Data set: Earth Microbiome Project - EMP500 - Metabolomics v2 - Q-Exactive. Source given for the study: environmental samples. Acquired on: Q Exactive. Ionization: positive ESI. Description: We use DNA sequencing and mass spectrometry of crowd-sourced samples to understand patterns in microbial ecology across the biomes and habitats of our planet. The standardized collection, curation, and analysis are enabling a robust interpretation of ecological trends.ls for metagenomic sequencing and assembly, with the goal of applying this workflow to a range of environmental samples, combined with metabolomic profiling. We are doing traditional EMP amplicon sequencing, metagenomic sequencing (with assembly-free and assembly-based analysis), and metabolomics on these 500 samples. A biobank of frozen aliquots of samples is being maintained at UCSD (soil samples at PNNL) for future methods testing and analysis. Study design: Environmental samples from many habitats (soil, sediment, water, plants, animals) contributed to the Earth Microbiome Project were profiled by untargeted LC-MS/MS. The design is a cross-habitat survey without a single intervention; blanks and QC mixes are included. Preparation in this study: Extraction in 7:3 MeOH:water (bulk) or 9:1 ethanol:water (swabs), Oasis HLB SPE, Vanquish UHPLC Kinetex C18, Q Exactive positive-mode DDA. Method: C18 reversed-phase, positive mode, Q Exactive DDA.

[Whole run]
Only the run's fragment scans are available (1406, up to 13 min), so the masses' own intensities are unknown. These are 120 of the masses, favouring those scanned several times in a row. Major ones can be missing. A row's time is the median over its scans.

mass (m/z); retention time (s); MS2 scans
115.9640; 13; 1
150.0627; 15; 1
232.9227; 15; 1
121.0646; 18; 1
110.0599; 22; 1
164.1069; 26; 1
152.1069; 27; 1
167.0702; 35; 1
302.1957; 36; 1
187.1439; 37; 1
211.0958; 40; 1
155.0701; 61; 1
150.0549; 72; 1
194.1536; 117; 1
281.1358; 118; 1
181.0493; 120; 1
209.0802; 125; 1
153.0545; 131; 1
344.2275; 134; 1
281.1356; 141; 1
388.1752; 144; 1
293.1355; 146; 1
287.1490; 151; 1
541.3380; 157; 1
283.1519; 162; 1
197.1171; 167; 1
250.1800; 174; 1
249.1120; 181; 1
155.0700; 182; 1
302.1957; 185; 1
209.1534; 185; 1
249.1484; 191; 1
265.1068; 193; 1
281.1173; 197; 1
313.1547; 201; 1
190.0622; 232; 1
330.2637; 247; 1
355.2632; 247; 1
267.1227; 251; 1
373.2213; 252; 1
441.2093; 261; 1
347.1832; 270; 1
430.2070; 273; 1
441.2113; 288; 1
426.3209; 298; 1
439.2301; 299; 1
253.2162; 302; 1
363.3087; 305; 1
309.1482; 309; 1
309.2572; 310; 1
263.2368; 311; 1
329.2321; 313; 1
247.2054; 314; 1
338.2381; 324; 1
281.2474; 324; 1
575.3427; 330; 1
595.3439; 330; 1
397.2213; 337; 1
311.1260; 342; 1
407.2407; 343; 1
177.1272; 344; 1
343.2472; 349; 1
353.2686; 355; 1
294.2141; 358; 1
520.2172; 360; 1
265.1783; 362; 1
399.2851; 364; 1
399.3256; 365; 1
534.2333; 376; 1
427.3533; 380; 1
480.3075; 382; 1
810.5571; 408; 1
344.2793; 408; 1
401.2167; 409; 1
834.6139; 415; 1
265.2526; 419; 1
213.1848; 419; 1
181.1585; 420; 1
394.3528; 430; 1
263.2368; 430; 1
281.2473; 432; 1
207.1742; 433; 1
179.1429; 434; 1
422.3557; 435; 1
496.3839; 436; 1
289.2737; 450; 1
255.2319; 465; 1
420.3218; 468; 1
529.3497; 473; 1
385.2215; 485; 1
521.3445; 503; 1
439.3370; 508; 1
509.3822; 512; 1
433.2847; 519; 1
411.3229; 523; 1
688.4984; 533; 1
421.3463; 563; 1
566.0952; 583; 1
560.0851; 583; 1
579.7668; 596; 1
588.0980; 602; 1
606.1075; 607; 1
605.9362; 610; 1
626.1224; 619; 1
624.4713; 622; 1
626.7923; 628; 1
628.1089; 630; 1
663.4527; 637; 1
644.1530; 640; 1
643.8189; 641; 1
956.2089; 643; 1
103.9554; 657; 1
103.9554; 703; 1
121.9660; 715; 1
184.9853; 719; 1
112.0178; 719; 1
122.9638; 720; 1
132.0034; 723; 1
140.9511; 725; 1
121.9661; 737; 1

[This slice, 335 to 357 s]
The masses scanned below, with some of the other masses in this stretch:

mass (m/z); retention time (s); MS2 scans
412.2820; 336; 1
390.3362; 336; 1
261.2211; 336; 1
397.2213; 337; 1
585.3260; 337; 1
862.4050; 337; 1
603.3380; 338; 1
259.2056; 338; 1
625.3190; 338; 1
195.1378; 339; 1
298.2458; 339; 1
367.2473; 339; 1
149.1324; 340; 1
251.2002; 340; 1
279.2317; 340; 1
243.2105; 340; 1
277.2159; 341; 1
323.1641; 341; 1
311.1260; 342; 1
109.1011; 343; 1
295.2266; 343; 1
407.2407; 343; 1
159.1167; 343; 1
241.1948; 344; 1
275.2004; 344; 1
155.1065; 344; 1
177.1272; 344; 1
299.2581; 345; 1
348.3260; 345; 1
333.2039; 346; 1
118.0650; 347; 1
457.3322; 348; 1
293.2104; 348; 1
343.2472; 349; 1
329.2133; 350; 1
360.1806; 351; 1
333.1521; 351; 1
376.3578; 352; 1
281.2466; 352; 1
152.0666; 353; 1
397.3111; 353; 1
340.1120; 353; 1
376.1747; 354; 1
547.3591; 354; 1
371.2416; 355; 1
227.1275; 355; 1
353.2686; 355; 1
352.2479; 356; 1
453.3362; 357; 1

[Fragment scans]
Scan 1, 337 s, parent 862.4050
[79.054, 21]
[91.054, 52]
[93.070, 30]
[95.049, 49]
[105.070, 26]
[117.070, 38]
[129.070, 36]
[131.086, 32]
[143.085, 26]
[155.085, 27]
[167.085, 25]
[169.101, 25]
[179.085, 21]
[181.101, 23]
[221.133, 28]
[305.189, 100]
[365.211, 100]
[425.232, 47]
Low-mass fragments fit 169.101 C13H13+, 155.085 C12H11+, 143.085 C11H11+, 131.086 C10H11+, 129.070 C10H9+, 117.070 C9H9+, 105.070 C8H9+, 95.049 C6H7O+, 93.070 C7H9+, 91.054 C7H7+, 79.054 C6H7+. No formula scored well. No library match.

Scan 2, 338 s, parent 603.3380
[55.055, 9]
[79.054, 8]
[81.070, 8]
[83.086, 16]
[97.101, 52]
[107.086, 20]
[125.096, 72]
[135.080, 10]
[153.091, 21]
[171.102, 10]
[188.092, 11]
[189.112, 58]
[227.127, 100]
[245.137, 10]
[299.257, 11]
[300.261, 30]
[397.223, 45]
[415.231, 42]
Best ion formula, uncertain: C30H51O12+.
Annotated peaks:
55.055 C4H7+
79.054 C6H7+
81.070 C6H9+
83.086 C6H11+
97.101 C7H13+
107.086 C8H11+
125.096 C8H13O+
135.080 C9H11O+
153.091 C9H13O2+
171.102 C9H15O3+
189.112 C9H17O4+
227.127 C12H19O4+
299.257 C18H35O3+
397.223 C21H33O7+
415.231 C21H35O8+

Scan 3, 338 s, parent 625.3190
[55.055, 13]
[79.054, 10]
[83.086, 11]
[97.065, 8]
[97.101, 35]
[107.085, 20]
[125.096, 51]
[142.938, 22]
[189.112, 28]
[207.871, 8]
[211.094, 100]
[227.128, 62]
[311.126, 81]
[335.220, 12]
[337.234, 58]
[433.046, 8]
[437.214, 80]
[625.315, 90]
Low-mass fragments fit 125.096 C8H13O+, 107.085 C8H11+, 97.101 C7H13+, 97.065 C6H9O+, 83.086 C6H11+, 79.054 C6H7+, 55.055 C4H7+. No formula scored well. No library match.

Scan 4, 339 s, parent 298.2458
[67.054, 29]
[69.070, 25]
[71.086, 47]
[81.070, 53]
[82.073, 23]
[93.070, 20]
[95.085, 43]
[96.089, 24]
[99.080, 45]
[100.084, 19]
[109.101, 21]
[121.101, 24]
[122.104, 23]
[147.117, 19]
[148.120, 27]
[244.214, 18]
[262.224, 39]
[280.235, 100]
Composition C18H33O3+; not identified further. What was isolated is the M+1 isotope of that ion.

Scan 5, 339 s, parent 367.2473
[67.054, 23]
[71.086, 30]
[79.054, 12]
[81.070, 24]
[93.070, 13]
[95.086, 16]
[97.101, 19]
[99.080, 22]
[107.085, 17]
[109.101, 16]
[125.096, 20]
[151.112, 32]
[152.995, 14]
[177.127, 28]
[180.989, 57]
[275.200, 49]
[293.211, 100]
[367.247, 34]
Best ion formula, uncertain: C21H35O5+.
Annotated peaks:
67.054 C5H7+
71.086 C5H11+
79.054 C6H7+
81.070 C6H9+
93.070 C7H9+
95.086 C7H11+
97.101 C7H13+
99.080 C6H11O+
107.085 C8H11+
109.101 C8H13+
125.096 C8H13O+
151.112 C10H15O+
177.127 C12H17O+
275.200 C18H27O2+
293.211 C18H29O3+
367.247 C21H35O5+ precursor

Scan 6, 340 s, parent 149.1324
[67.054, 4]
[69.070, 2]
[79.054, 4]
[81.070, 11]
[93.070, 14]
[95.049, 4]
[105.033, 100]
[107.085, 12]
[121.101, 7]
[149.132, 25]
Composition C11H17+; not identified further.

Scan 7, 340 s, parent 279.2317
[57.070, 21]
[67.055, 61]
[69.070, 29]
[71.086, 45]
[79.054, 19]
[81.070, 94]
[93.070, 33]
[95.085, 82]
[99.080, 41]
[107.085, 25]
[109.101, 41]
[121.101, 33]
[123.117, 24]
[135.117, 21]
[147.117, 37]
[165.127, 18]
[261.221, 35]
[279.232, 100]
Composition C18H31O2+; not identified further.
Annotated peaks:
57.070 C4H9+
67.055 C5H7+
69.070 C5H9+
71.086 C5H11+
79.054 C6H7+
81.070 C6H9+
93.070 C7H9+
95.085 C7H11+
99.080 C6H11O+
107.085 C8H11+
109.101 C8H13+
121.101 C9H13+
123.117 C9H15+
135.117 C10H15+
147.117 C11H15+
165.127 C11H17O+
261.221 C18H29O+
279.232 C18H31O2+ precursor

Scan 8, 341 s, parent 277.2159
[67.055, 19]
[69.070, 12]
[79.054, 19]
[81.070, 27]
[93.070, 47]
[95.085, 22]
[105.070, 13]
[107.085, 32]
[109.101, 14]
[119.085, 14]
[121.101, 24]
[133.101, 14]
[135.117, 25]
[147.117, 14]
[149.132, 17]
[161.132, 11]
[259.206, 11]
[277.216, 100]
Composition C18H29O2+; not identified further.
Annotated peaks:
67.055 C5H7+
69.070 C5H9+
79.054 C6H7+
81.070 C6H9+
93.070 C7H9+
95.085 C7H11+
105.070 C8H9+
107.085 C8H11+
109.101 C8H13+
119.085 C9H11+
121.101 C9H13+
133.101 C10H13+
135.117 C10H15+
147.117 C11H15+
149.132 C11H17+
161.132 C12H17+
259.206 C18H27O+
277.216 C18H29O2+ precursor

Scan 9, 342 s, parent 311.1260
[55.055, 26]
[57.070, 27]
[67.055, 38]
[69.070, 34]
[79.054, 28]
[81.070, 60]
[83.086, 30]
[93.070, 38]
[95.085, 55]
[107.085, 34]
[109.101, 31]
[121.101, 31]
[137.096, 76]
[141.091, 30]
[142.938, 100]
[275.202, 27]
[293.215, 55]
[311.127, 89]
Low-mass fragments fit 141.091 C8H13O2+, 137.096 C9H13O+, 121.101 C9H13+, 109.101 C8H13+, 107.085 C8H11+, 95.085 C7H11+, 93.070 C7H9+, 83.086 C6H11+, 81.070 C6H9+, 79.054 C6H7+, 69.070 C5H9+, 67.055 C5H7+, 57.070 C4H9+. No formula scored well. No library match.

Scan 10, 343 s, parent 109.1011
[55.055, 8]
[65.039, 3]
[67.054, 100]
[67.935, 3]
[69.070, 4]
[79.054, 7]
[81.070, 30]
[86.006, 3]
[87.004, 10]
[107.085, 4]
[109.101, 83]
Composition C8H13+; not identified further.
Annotated peaks:
55.055 C4H7+
67.054 C5H7+
79.054 C6H7+
81.070 C6H9+
109.101 C8H13+ precursor

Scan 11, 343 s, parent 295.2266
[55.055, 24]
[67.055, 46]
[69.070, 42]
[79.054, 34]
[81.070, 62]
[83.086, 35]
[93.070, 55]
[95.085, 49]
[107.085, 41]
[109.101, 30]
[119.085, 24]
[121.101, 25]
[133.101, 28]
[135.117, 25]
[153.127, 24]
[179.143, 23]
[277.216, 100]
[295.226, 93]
Composition C18H31O3+; not identified further.
Annotated peaks:
55.055 C4H7+
67.055 C5H7+
69.070 C5H9+
79.054 C6H7+
81.070 C6H9+
83.086 C6H11+
93.070 C7H9+
95.085 C7H11+
107.085 C8H11+
109.101 C8H13+
119.085 C9H11+
121.101 C9H13+
133.101 C10H13+
135.117 C10H15+
153.127 C10H17O+
179.143 C12H19O+
277.216 C18H29O2+
295.226 C18H31O3+ precursor

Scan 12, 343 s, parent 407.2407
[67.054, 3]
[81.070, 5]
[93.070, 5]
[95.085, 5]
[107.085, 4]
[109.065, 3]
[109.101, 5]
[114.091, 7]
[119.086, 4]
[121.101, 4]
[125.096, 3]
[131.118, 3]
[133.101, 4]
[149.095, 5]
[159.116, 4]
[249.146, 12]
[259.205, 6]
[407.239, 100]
C21H36NaO6+; most likely C21H36O6 as [M+Na]+. No structure assigned. This scan alone may not settle the call.
Annotated peaks:
67.054 C5H7+
81.070 C6H9+
93.070 C7H9+
95.085 C7H11+
107.085 C8H11+
109.065 C7H9O+
109.101 C8H13+
119.086 C9H11+
121.101 C9H13+
125.096 C8H13O+
133.101 C10H13+
149.095 C10H13O+
159.116 C12H15+
249.146 C13H22NaO3+
259.205 C18H27O+
407.239 C21H36NaO6+ precursor

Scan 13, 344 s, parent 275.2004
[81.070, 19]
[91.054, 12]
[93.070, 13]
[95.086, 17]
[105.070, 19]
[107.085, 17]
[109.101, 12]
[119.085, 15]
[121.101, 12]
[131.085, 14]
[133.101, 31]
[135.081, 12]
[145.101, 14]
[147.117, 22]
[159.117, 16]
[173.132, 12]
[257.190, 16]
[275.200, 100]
Composition C18H27O2+; not identified further.
Annotated peaks:
81.070 C6H9+
91.054 C7H7+
93.070 C7H9+
95.086 C7H11+
105.070 C8H9+
107.085 C8H11+
109.101 C8H13+
119.085 C9H11+
121.101 C9H13+
131.085 C10H11+
133.101 C10H13+
135.081 C9H11O+
145.101 C11H13+
147.117 C11H15+
159.117 C12H15+
173.132 C13H17+
257.190 C18H25O+
275.200 C18H27O2+ precursor

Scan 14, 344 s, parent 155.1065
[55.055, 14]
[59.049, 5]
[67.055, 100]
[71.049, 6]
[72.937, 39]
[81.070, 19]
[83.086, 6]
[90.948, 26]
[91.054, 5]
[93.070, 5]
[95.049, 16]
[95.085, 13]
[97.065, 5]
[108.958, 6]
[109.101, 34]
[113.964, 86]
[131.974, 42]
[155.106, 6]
C9H15O2+; most likely C9H14O2 as [M+H]+. No structure assigned.
Annotated peaks:
55.055 C4H7+
59.049 C3H7O+
67.055 C5H7+
71.049 C4H7O+
81.070 C6H9+
83.086 C6H11+
91.054 C7H7+
93.070 C7H9+
95.049 C6H7O+
95.085 C7H11+
97.065 C6H9O+
109.101 C8H13+
155.106 C9H15O2+ precursor

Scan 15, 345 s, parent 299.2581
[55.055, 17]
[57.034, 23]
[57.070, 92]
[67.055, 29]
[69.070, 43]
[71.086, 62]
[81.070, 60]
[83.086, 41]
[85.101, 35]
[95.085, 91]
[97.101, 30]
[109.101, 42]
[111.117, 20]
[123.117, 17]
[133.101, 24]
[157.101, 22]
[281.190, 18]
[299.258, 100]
Likely the lipid MG 15:0 (C18H36O4, [M+H-H2O]+).
Annotated peaks:
55.055 C4H7+
57.034 C3H5O+
57.070 C4H9+
67.055 C5H7+
69.070 C5H9+
71.086 C5H11+
81.070 C6H9+
83.086 C6H11+
85.101 C6H13+
95.085 C7H11+
97.101 C7H13+
109.101 C8H13+
111.117 C8H15+
123.117 C9H15+
133.101 C10H13+
299.258 C18H35O3+ precursor

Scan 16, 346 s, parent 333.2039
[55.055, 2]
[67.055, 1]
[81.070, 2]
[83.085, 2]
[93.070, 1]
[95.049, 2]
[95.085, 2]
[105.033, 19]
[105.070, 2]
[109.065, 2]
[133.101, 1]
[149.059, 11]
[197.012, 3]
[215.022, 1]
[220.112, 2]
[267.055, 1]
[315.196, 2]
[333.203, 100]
Best ion formula, uncertain: C18H30NaO4+. This ion alone may not settle the call.
Annotated peaks:
55.055 C4H7+
67.055 C5H7+
81.070 C6H9+
83.085 C6H11+
93.070 C7H9+
95.049 C6H7O+
95.085 C7H11+
105.033 C7H5O+
105.070 C8H9+
109.065 C7H9O+
133.101 C10H13+
149.059 C9H9O2+
333.203 C18H30NaO4+ precursor

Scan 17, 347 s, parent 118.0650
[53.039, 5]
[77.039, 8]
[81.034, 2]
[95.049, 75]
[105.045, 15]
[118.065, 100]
Best ion formula, uncertain: C8H8N+.

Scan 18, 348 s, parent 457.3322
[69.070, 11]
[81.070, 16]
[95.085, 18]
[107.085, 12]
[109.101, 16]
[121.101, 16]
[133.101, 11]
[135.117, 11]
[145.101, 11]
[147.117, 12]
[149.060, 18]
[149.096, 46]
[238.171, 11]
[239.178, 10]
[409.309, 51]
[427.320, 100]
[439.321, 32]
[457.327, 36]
Composition C29H45O4+; not identified further. This scan alone may not settle the call.
Annotated peaks:
69.070 C5H9+
81.070 C6H9+
95.085 C7H11+
107.085 C8H11+
109.101 C8H13+
121.101 C9H13+
133.101 C10H13+
135.117 C10H15+
145.101 C11H13+
147.117 C11H15+
149.060 C9H9O2+
149.096 C10H13O+
238.171 C18H22+•
239.178 C18H23+
409.309 C28H41O2+
427.320 C28H43O3+
439.321 C29H43O3+
457.327 C29H45O4+ precursor

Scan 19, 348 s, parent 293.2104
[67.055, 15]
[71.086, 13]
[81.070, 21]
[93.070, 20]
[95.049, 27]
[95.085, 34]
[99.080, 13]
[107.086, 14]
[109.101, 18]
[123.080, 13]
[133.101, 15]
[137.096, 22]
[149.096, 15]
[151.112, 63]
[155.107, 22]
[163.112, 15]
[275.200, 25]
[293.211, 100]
Composition C18H29O3+; not identified further.
Annotated peaks:
67.055 C5H7+
71.086 C5H11+
81.070 C6H9+
93.070 C7H9+
95.049 C6H7O+
95.085 C7H11+
99.080 C6H11O+
107.086 C8H11+
109.101 C8H13+
123.080 C8H11O+
133.101 C10H13+
137.096 C9H13O+
149.096 C10H13O+
151.112 C10H15O+
155.107 C9H15O2+
163.112 C11H15O+
275.200 C18H27O2+
293.211 C18H29O3+ precursor

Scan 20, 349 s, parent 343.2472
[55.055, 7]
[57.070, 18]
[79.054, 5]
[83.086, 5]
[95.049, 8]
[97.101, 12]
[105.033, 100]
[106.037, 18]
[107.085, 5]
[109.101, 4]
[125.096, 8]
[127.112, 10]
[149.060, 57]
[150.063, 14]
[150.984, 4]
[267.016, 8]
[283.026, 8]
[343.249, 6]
Best ion formula, uncertain: C19H35O5+.
Annotated peaks:
55.055 C4H7+
57.070 C4H9+
79.054 C6H7+
83.086 C6H11+
95.049 C6H7O+
97.101 C7H13+
105.033 C7H5O+
107.085 C8H11+
125.096 C8H13O+
127.112 C8H15O+
149.060 C9H9O2+
343.249 C19H35O5+ precursor

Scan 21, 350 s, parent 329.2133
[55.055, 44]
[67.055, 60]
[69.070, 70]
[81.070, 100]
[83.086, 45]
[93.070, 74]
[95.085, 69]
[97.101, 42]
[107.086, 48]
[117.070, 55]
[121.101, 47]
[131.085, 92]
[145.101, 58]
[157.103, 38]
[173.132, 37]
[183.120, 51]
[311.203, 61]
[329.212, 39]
Best ion formula, uncertain: C18H33O3S+. This scan alone may not settle the call.
Annotated peaks:
55.055 C4H7+
67.055 C5H7+
69.070 C5H9+
81.070 C6H9+
83.086 C6H11+
93.070 C7H9+
95.085 C7H11+
97.101 C7H13+
107.086 C8H11+
117.070 C9H9+
121.101 C9H13+
131.085 C10H11+
145.101 C11H13+
173.132 C13H17+
183.120 C11H19S+
311.203 C18H31O2S+
329.212 C18H33O3S+ precursor

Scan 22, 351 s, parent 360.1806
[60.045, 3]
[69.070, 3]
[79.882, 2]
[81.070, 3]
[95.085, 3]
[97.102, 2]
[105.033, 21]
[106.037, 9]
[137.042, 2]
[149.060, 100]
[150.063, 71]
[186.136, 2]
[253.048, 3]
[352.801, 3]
Best ion formula, uncertain: C20H26NO5+.
Annotated peaks:
105.033 C7H5O+
149.060 C9H9O2+

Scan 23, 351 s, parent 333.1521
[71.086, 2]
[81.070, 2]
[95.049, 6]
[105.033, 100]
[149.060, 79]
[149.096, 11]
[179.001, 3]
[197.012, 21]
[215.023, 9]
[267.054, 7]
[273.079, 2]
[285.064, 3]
Low-mass fragments fit 149.096 C10H13O+, 95.049 C6H7O+. Formula candidates: C19H25O3S+ 0.12. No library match.

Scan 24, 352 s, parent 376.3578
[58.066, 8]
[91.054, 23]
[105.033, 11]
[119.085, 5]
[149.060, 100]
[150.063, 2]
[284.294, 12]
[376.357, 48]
Low-mass fragments fit 119.085 C9H11+, 91.054 C7H7+. No formula scored well. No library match.

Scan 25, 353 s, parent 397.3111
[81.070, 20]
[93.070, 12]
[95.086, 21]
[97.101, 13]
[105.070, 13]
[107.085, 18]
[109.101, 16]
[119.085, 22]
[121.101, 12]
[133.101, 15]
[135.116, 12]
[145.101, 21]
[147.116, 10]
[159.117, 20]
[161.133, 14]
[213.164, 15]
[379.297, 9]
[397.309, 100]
Low-mass fragments fit 159.117 C12H15+, 147.116 C11H15+, 145.101 C11H13+, 135.116 C10H15+, 133.101 C10H13+, 121.101 C9H13+, 119.085 C9H11+, 109.101 C8H13+, 107.085 C8H11+, 105.070 C8H9+, 97.101 C7H13+, 95.086 C7H11+, 93.070 C7H9+, 81.070 C6H9+. No formula scored well. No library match.

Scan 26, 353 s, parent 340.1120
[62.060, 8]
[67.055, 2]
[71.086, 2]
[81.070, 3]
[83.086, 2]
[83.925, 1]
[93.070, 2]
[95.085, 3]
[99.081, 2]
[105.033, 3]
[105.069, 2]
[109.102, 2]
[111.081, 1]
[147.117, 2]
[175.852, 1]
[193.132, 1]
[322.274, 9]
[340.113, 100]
Low-mass fragments fit 147.117 C11H15+, 109.102 C8H13+, 105.069 C8H9+, 99.081 C6H11O+, 95.085 C7H11+, 93.070 C7H9+, 83.086 C6H11+, 81.070 C6H9+, 71.086 C5H11+, 67.055 C5H7+, 62.060 C2H8NO+. No formula scored well. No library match.

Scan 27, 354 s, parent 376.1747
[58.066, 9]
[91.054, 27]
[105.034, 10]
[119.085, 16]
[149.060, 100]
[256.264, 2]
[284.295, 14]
Tentatively Triethylene glycol dibenzoate, O=C(OCCOCCOCCOC(=O)c1ccccc1)c1ccccc1 or a related isomer (C20H22O6, [M+NH4]+).
Chance of each structure for C20H22O6 [M+NH4]+:
Triethylene glycol dibenzoate, O=C(OCCOCCOCCOC(=O)c1ccccc1)c1ccccc1, p=41%
none of these, p=59%
Annotated peaks:
91.054 C7H7+
105.034 C7H5O+
119.085 C9H11+
149.060 C9H9O2+

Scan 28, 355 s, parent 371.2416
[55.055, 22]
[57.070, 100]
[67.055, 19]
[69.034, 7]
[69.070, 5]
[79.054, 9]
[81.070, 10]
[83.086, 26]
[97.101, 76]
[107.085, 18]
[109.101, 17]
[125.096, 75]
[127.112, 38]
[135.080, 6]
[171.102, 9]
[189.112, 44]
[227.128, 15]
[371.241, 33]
Best ion formula, uncertain: C20H35O6+.
Annotated peaks:
55.055 C4H7+
57.070 C4H9+
67.055 C5H7+
69.034 C4H5O+
69.070 C5H9+
79.054 C6H7+
81.070 C6H9+
83.086 C6H11+
97.101 C7H13+
107.085 C8H11+
109.101 C8H13+
125.096 C8H13O+
127.112 C8H15O+
135.080 C9H11O+
171.102 C9H15O3+
189.112 C9H17O4+
227.128 C12H19O4+
371.241 C20H35O6+ precursor

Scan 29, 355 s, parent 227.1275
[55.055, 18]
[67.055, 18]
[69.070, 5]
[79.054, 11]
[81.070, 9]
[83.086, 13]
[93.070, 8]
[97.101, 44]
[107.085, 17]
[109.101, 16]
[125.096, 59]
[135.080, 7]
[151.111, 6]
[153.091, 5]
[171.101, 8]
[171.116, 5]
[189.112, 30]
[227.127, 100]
Composition C12H19O4+; not identified further.
Annotated peaks:
55.055 C4H7+
67.055 C5H7+
69.070 C5H9+
79.054 C6H7+
81.070 C6H9+
83.086 C6H11+
93.070 C7H9+
97.101 C7H13+
107.085 C8H11+
109.101 C8H13+
125.096 C8H13O+
135.080 C9H11O+
151.111 C10H15O+
153.091 C9H13O2+
171.101 C9H15O3+
189.112 C9H17O4+
227.127 C12H19O4+ precursor

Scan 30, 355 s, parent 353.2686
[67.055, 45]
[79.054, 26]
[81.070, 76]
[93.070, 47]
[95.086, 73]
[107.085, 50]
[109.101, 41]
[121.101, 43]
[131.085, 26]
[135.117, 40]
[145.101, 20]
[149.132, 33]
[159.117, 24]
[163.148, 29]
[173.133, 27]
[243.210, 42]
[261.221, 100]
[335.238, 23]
Tentatively the lipid MG 18:3 (C21H36O4, [M+H]+).
Annotated peaks:
67.055 C5H7+
79.054 C6H7+
81.070 C6H9+
93.070 C7H9+
95.086 C7H11+
107.085 C8H11+
109.101 C8H13+
121.101 C9H13+
131.085 C10H11+
135.117 C10H15+
145.101 C11H13+
149.132 C11H17+
159.117 C12H15+
163.148 C12H19+
173.133 C13H17+
243.210 C18H27+
261.221 C18H29O+

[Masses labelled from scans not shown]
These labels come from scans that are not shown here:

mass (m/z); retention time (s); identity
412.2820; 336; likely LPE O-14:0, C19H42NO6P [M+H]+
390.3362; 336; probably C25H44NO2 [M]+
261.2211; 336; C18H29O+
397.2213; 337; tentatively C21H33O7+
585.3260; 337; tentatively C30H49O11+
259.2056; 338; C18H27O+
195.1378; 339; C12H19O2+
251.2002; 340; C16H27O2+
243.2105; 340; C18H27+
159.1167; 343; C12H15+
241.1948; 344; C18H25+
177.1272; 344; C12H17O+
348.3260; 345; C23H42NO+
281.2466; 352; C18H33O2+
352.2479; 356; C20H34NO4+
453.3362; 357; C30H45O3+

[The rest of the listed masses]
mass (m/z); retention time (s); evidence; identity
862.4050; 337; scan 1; not assigned
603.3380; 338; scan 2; tentatively C30H51O12+
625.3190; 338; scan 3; not assigned
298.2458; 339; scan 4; perhaps an isotope peak of C18H33O3+
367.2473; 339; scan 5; tentatively C21H35O5+
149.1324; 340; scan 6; probably C11H17+
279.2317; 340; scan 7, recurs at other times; C18H31O2+ (perhaps background, or a peak's tail)
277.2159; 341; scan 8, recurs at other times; C18H29O2+ (perhaps background, or a peak's tail)
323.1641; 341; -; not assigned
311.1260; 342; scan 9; not assigned
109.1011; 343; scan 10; C8H13+
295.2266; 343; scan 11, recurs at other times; C18H31O3+ (perhaps background, or a peak's tail)
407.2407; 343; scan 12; probably C21H36O6 [M+Na]+
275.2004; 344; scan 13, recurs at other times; C18H27O2+ (perhaps background, or a peak's tail)
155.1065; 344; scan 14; probably C9H14O2 [M+H]+
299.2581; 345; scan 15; likely MG 15:0, C18H36O4 [M+H-H2O]+
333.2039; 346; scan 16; tentatively C18H30NaO4+
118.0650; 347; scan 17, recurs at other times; tentatively C8H8N+ (perhaps background, or a peak's tail)
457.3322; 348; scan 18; probably C29H45O4+
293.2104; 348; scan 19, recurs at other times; C18H29O3+ (perhaps background, or a peak's tail)
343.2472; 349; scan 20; tentatively C19H35O5+
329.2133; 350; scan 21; tentatively C18H33O3S+
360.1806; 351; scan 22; tentatively C20H26NO5+
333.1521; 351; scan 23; not assigned
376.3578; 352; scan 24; not assigned
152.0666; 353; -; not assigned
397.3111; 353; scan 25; not assigned
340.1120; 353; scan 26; not assigned
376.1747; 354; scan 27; tentatively Triethylene glycol dibenzoate or an isomer, C20H22O6 [M+NH4]+, usually a lab contaminant
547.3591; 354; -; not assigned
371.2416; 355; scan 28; tentatively C20H35O6+
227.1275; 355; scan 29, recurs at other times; C12H19O4+ (perhaps background, or a peak's tail)
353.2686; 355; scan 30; tentatively MG 18:3, C21H36O4 [M+H]+